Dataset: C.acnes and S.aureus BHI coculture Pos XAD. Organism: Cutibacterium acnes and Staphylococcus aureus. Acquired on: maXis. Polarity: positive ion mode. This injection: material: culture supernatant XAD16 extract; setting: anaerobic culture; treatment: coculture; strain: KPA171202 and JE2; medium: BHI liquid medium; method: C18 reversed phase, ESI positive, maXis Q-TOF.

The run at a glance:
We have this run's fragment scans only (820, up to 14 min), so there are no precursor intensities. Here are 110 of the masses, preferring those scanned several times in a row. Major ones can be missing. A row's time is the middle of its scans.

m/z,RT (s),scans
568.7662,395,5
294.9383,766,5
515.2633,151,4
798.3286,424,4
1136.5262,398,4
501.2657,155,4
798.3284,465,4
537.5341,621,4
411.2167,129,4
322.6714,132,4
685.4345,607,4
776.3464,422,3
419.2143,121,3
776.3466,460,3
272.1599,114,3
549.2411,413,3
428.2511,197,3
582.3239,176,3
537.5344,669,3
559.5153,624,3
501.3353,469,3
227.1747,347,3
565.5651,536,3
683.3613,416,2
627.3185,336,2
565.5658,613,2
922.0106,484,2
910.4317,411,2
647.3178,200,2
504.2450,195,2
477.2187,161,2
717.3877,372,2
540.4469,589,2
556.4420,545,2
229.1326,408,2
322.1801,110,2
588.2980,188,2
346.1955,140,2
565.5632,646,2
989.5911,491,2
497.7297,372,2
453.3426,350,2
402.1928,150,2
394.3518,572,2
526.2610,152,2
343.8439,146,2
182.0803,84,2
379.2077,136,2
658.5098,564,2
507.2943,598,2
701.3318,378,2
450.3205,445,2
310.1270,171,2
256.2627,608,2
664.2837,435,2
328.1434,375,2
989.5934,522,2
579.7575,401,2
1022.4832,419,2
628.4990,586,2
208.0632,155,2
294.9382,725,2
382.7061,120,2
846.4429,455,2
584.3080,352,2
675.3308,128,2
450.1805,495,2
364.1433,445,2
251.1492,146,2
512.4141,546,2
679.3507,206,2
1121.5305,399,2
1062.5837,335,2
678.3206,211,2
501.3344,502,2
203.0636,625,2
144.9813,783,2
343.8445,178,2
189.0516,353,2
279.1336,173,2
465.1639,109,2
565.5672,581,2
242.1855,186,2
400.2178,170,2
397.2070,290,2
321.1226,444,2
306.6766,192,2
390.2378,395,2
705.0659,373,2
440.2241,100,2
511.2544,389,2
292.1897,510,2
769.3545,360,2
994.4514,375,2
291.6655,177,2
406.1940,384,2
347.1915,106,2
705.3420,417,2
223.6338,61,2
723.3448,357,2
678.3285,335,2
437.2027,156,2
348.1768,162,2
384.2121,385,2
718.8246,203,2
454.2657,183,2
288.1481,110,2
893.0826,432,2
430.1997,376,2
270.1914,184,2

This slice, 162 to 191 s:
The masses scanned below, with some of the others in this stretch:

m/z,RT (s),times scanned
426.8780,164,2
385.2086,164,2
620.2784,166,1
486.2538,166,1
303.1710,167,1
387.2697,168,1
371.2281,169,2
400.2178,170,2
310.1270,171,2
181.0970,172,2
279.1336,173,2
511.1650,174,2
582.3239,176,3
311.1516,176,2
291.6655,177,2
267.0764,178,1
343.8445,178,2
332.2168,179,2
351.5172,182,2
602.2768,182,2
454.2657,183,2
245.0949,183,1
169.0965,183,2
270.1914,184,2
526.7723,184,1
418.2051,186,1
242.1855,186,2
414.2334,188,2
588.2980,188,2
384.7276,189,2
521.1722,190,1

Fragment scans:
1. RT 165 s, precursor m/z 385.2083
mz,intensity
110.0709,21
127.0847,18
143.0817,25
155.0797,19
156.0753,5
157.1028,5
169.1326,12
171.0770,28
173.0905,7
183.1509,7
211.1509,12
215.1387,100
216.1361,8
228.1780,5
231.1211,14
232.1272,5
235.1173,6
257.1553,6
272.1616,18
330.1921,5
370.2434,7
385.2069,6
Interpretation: Fragments: 215.1387 C10H19N2O3+, 143.0817 C6H11N2O2+, 110.0709 C5H8N3+. Tentative composition C17H29N4O6+. Confidence 0.56.

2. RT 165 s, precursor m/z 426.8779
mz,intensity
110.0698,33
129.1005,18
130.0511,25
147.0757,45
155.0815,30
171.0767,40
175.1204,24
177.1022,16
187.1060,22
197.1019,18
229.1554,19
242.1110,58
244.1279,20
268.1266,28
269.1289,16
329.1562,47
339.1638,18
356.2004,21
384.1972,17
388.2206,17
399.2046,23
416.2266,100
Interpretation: Small ions: 155.0815 C7H11N2O2+, 147.0757 C5H11N2O3+. Formula: undetermined. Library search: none.

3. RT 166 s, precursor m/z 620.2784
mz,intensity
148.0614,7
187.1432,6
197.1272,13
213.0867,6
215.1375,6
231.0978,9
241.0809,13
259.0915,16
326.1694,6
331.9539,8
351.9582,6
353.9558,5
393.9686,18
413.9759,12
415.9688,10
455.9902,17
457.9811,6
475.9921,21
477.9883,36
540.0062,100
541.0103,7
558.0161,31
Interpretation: Assigned ions: 259.0915 C10H15N2O6+, 197.1272 C10H17N2O2+. Ion C25H42N5O13+, likely [M+H]+ of C25H41N5O13; structure open. Some main peaks are unassigned, so the spectrum may be mixed.

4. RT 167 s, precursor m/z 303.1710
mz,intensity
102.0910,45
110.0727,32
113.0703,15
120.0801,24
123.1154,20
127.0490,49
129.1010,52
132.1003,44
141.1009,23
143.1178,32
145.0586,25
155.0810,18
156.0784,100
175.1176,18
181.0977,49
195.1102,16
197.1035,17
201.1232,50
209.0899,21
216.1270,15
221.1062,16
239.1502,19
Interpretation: Small ions: 155.0810 C7H11N2O2+, 143.1178 C7H15N2O+, 120.0801 C8H10N+, 113.0703 C5H9N2O+, 102.0910 C5H12NO+. Possible markers: 120.0801 (phenylalanine immonium). Formula: undetermined. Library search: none.

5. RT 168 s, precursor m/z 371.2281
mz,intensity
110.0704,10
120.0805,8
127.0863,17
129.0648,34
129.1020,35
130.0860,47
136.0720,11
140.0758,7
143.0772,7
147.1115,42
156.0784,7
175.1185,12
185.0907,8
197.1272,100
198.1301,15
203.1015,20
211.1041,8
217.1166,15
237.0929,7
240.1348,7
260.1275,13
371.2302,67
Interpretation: Small ions: 130.0860 C6H12NO2+, 129.1020 C6H13N2O+, 129.0648 C5H9N2O2+, 127.0863 C6H11N2O+, 110.0704 C5H8N3+. Formula: undetermined. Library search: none.

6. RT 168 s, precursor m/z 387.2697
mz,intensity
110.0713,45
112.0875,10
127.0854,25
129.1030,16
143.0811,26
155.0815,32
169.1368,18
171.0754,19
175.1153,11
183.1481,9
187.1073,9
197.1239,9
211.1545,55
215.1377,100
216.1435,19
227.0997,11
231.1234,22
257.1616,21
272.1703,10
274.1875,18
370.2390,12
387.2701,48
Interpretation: Fragment formulas: 215.1377 C10H19N2O3+, 211.1545 C10H19N4O+, 155.0815 C7H11N2O2+, 110.0713 C5H8N3+. Ion C17H35N6O4+, likely [M+H]+ of C17H34N6O4; structure open. Confidence 0.85.

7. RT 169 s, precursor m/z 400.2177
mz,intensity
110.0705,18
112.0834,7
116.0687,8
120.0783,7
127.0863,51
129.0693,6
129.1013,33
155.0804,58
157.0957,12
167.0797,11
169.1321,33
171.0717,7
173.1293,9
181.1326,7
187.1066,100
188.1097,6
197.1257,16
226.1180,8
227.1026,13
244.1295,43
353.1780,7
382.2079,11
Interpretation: Fragments: 187.1066 C8H15N2O3+, 155.0804 C7H11N2O2+. Ion C17H30N5O6+, likely [M+H]+ of C17H29N5O6; structure open. Confidence 0.88.

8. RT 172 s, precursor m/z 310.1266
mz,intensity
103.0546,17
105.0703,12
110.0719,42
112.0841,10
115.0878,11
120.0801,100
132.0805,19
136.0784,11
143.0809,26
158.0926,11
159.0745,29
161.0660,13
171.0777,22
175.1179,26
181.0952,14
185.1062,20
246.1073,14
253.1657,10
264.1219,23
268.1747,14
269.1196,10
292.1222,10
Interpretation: Precursor loses CH2O2 to 264.1219. Tentative composition C15H20NO6+. This scan alone may not settle the call. Confidence 0.64.

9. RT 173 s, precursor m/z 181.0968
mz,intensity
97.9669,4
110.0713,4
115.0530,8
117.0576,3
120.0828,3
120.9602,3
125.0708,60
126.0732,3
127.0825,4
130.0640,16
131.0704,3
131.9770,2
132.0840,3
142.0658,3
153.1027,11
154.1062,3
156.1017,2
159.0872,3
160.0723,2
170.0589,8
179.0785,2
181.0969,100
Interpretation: Precursor loses CO to 153.1027. Tentative composition C9H13N2O2+. This scan alone may not settle the call. Confidence 0.86.

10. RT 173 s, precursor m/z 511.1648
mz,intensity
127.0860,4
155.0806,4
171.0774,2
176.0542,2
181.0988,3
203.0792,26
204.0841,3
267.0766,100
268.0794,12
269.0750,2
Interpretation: Assigned ions: 155.0806 C7H11N2O2+, 127.0860 C6H11N2O+. Tentative composition C20H32N4NaO6S2+. Confidence 0.88.

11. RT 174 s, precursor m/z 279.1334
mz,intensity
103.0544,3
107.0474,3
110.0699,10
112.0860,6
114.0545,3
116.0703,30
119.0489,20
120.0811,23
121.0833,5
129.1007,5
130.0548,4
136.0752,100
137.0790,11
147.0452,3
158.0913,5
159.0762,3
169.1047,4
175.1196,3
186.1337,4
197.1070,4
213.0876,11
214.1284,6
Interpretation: [M+H]+ of C14H18N2O4; a weak lead is tyrosyl-proline, NC(Cc1ccc(O)cc1)C(=O)N1CCCC1C(=O)O or something close to it. Confidence 0.52. Class: Carboxylic acids and derivatives.

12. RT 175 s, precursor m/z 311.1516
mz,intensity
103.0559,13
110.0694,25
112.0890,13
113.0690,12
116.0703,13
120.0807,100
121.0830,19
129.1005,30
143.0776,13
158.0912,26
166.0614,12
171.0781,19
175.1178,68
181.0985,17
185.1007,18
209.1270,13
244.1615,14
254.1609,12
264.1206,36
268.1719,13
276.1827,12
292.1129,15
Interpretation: Small ions: 120.0807 C8H10N+, 116.0703 C5H10NO2+. Possible markers: 120.0807 (phenylalanine immonium). Formula: undetermined. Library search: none.

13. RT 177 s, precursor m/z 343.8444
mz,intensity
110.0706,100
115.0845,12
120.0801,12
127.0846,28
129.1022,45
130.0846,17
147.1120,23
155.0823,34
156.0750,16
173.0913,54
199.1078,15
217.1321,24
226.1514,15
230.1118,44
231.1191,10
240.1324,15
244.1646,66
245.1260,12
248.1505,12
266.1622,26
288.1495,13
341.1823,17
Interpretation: Small ions: 129.1022 C6H13N2O+, 120.0801 C8H10N+, 110.0706 C5H8N3+. Possible markers: 110.0706 (histidine immonium). Formula: undetermined. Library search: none.

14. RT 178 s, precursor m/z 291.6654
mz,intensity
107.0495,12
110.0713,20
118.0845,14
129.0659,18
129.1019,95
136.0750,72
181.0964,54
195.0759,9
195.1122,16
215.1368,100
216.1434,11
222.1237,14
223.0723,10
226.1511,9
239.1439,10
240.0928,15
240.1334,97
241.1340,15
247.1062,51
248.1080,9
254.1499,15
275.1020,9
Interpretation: Formula: undetermined. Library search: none.

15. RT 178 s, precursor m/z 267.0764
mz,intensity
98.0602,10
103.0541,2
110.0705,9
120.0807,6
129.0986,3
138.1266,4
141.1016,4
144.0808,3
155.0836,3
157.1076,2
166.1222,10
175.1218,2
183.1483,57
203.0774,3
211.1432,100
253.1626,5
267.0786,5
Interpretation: Composition C10H16N2NaO3S+; not identified further. Another ion of the same compound would help confirm this. Some main peaks are unassigned, so the spectrum may be mixed.

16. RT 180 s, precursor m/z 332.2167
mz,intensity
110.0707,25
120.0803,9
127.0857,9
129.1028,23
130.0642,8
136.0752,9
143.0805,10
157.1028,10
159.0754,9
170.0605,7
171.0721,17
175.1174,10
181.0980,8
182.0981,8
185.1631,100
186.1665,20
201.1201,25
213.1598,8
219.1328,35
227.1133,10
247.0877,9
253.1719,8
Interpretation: Peaks explained: 219.1328 C9H19N2O4+, 185.1631 C10H21N2O+, 159.0754 C6H11N2O3+, 143.0805 C6H11N2O2+, 120.0803 C8H10N+, 110.0707 C5H8N3+. Tentative composition C15H30N3O5+. Confidence 0.57.

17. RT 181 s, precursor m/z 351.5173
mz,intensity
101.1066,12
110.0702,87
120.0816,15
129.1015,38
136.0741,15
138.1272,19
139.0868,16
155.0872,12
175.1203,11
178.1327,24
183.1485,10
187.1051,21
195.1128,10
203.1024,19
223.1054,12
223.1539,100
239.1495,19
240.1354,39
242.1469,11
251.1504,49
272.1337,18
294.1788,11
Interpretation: Small ions: 138.1272 C9H16N+, 129.1015 C6H13N2O+, 101.1066 C5H13N2+. Formula: undetermined. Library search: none.

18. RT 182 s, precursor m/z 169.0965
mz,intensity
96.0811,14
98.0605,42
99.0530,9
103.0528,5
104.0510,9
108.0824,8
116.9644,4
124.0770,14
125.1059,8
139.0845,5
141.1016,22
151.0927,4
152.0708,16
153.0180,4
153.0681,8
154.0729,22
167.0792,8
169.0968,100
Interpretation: Precursor loses NH3 to 152.0708, CO to 141.1016, CO2 to 125.1059. Ion C8H13N2O2+, likely [M+H]+ of C8H12N2O2; structure open. This scan alone may not settle the call. Confidence 0.91.
Possible structures for C8H12N2O2 [M+H]+ (probability): Cyclo(-Ala-Pro), CC1N=C(O)C2CCCN2C1=O 47%; 3-methyl-6-propan-2-ylidenepiperazine-2,5-dione, CC(C)=C1NC(=O)C(C)NC1=O 8%; CC1C(=O)NC(=O)C2CCCN12 3%; none of these 42%

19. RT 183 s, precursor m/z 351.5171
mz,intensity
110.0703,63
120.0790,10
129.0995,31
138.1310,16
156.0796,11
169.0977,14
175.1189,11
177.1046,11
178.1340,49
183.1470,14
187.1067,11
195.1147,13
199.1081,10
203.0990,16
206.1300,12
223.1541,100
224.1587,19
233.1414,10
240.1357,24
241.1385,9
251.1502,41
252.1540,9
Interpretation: Small ions: 110.0703 C5H8N3+. Possible markers: 110.0703 (histidine immonium). Formula: undetermined. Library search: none.

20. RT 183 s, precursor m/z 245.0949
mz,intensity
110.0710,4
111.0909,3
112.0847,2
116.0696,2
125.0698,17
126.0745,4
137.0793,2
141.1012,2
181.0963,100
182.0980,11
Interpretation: Fragments: 181.0963 C9H13N2O2+, 125.0698 C6H9N2O+. [M+H]+ of C10H16N2O3S; a weak lead is Cyclo(L-Pro-OMet), C[S+]([O-])CCC1NC(=O)C2CCCN2C1=O or something close to it. Confidence 0.60.

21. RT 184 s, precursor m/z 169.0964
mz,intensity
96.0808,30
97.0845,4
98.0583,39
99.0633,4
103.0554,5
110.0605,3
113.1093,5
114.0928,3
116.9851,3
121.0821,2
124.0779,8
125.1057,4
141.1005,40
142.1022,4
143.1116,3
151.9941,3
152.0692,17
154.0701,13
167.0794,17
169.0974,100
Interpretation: Precursor loses NH3 to 152.0692, CO to 141.1005. Composition C8H13N2O2+; not identified further. This scan alone may not settle the call.

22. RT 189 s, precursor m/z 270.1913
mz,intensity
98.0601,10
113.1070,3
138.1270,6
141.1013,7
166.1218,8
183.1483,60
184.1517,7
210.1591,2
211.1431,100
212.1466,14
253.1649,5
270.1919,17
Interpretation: Fragment formulas: 211.1431 C11H19N2O2+, 183.1483 C10H19N2O+, 166.1218 C10H16NO+, 98.0601 C5H8NO+. [M+H]+ of C12H23N5O2; a weak lead is cyclo(L-Leu-Arg), CC(C)CC1NC(=O)C(CCCNC(=N)N)NC1=O or something close to it. Confidence 0.51.
Possible structures for C12H23N5O2 [M+H]+ (probability): cyclo(L-Leu-Arg), CC(C)CC1NC(=O)C(CCCNC(=N)N)NC1=O 36%; CCC(C)C1NC(=O)C(CCCNC(=N)N)NC1=O (in silico) 8%; none of these 56%

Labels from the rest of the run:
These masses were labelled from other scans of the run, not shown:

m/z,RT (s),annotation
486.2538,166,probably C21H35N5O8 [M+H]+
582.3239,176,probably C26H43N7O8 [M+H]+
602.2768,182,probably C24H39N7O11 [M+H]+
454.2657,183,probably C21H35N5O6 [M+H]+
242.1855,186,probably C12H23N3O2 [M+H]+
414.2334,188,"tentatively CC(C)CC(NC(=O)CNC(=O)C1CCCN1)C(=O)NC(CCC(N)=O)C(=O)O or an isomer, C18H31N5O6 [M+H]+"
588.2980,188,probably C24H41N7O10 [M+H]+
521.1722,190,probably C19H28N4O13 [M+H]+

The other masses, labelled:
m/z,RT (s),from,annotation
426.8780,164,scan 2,unknown
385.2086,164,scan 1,tentatively C17H29N4O6+
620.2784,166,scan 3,probably C25H41N5O13 [M+H]+ (the spectrum may be mixed)
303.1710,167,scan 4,unknown
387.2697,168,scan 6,probably C17H34N6O4 [M+H]+
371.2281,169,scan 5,unknown
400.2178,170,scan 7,probably C17H29N5O6 [M+H]+
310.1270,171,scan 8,tentatively C15H20NO6+
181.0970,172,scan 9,tentatively C9H13N2O2+
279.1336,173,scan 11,"tentatively tyrosyl-proline or an isomer, C14H18N2O4 [M+H]+"
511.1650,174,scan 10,tentatively C20H32N4NaO6S2+
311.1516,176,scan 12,unknown
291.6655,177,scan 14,unknown
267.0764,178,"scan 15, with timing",probably [M+Na]+ of the molecule that gives 245.0949 (tentatively Cyclo(L-Pro-OMet) or an isomer)
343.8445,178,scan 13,unknown
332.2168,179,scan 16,tentatively C15H30N3O5+
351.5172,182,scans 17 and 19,unknown
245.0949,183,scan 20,"tentatively Cyclo(L-Pro-OMet) or an isomer, C10H16N2O3S [M+H]+"
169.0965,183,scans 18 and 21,probably C8H12N2O2 [M+H]+
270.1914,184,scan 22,"tentatively cyclo(L-Leu-Arg) or an isomer, C12H23N5O2 [M+H]+"
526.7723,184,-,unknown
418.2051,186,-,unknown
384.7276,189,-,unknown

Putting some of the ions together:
- At 183 s, 2 masses probably come from one molecule, tentatively Cyclo(L-Pro-OMet) or an isomer (C10H16N2O3S): 245.0949 [M+H]+ and 267.0764 [M+Na]+.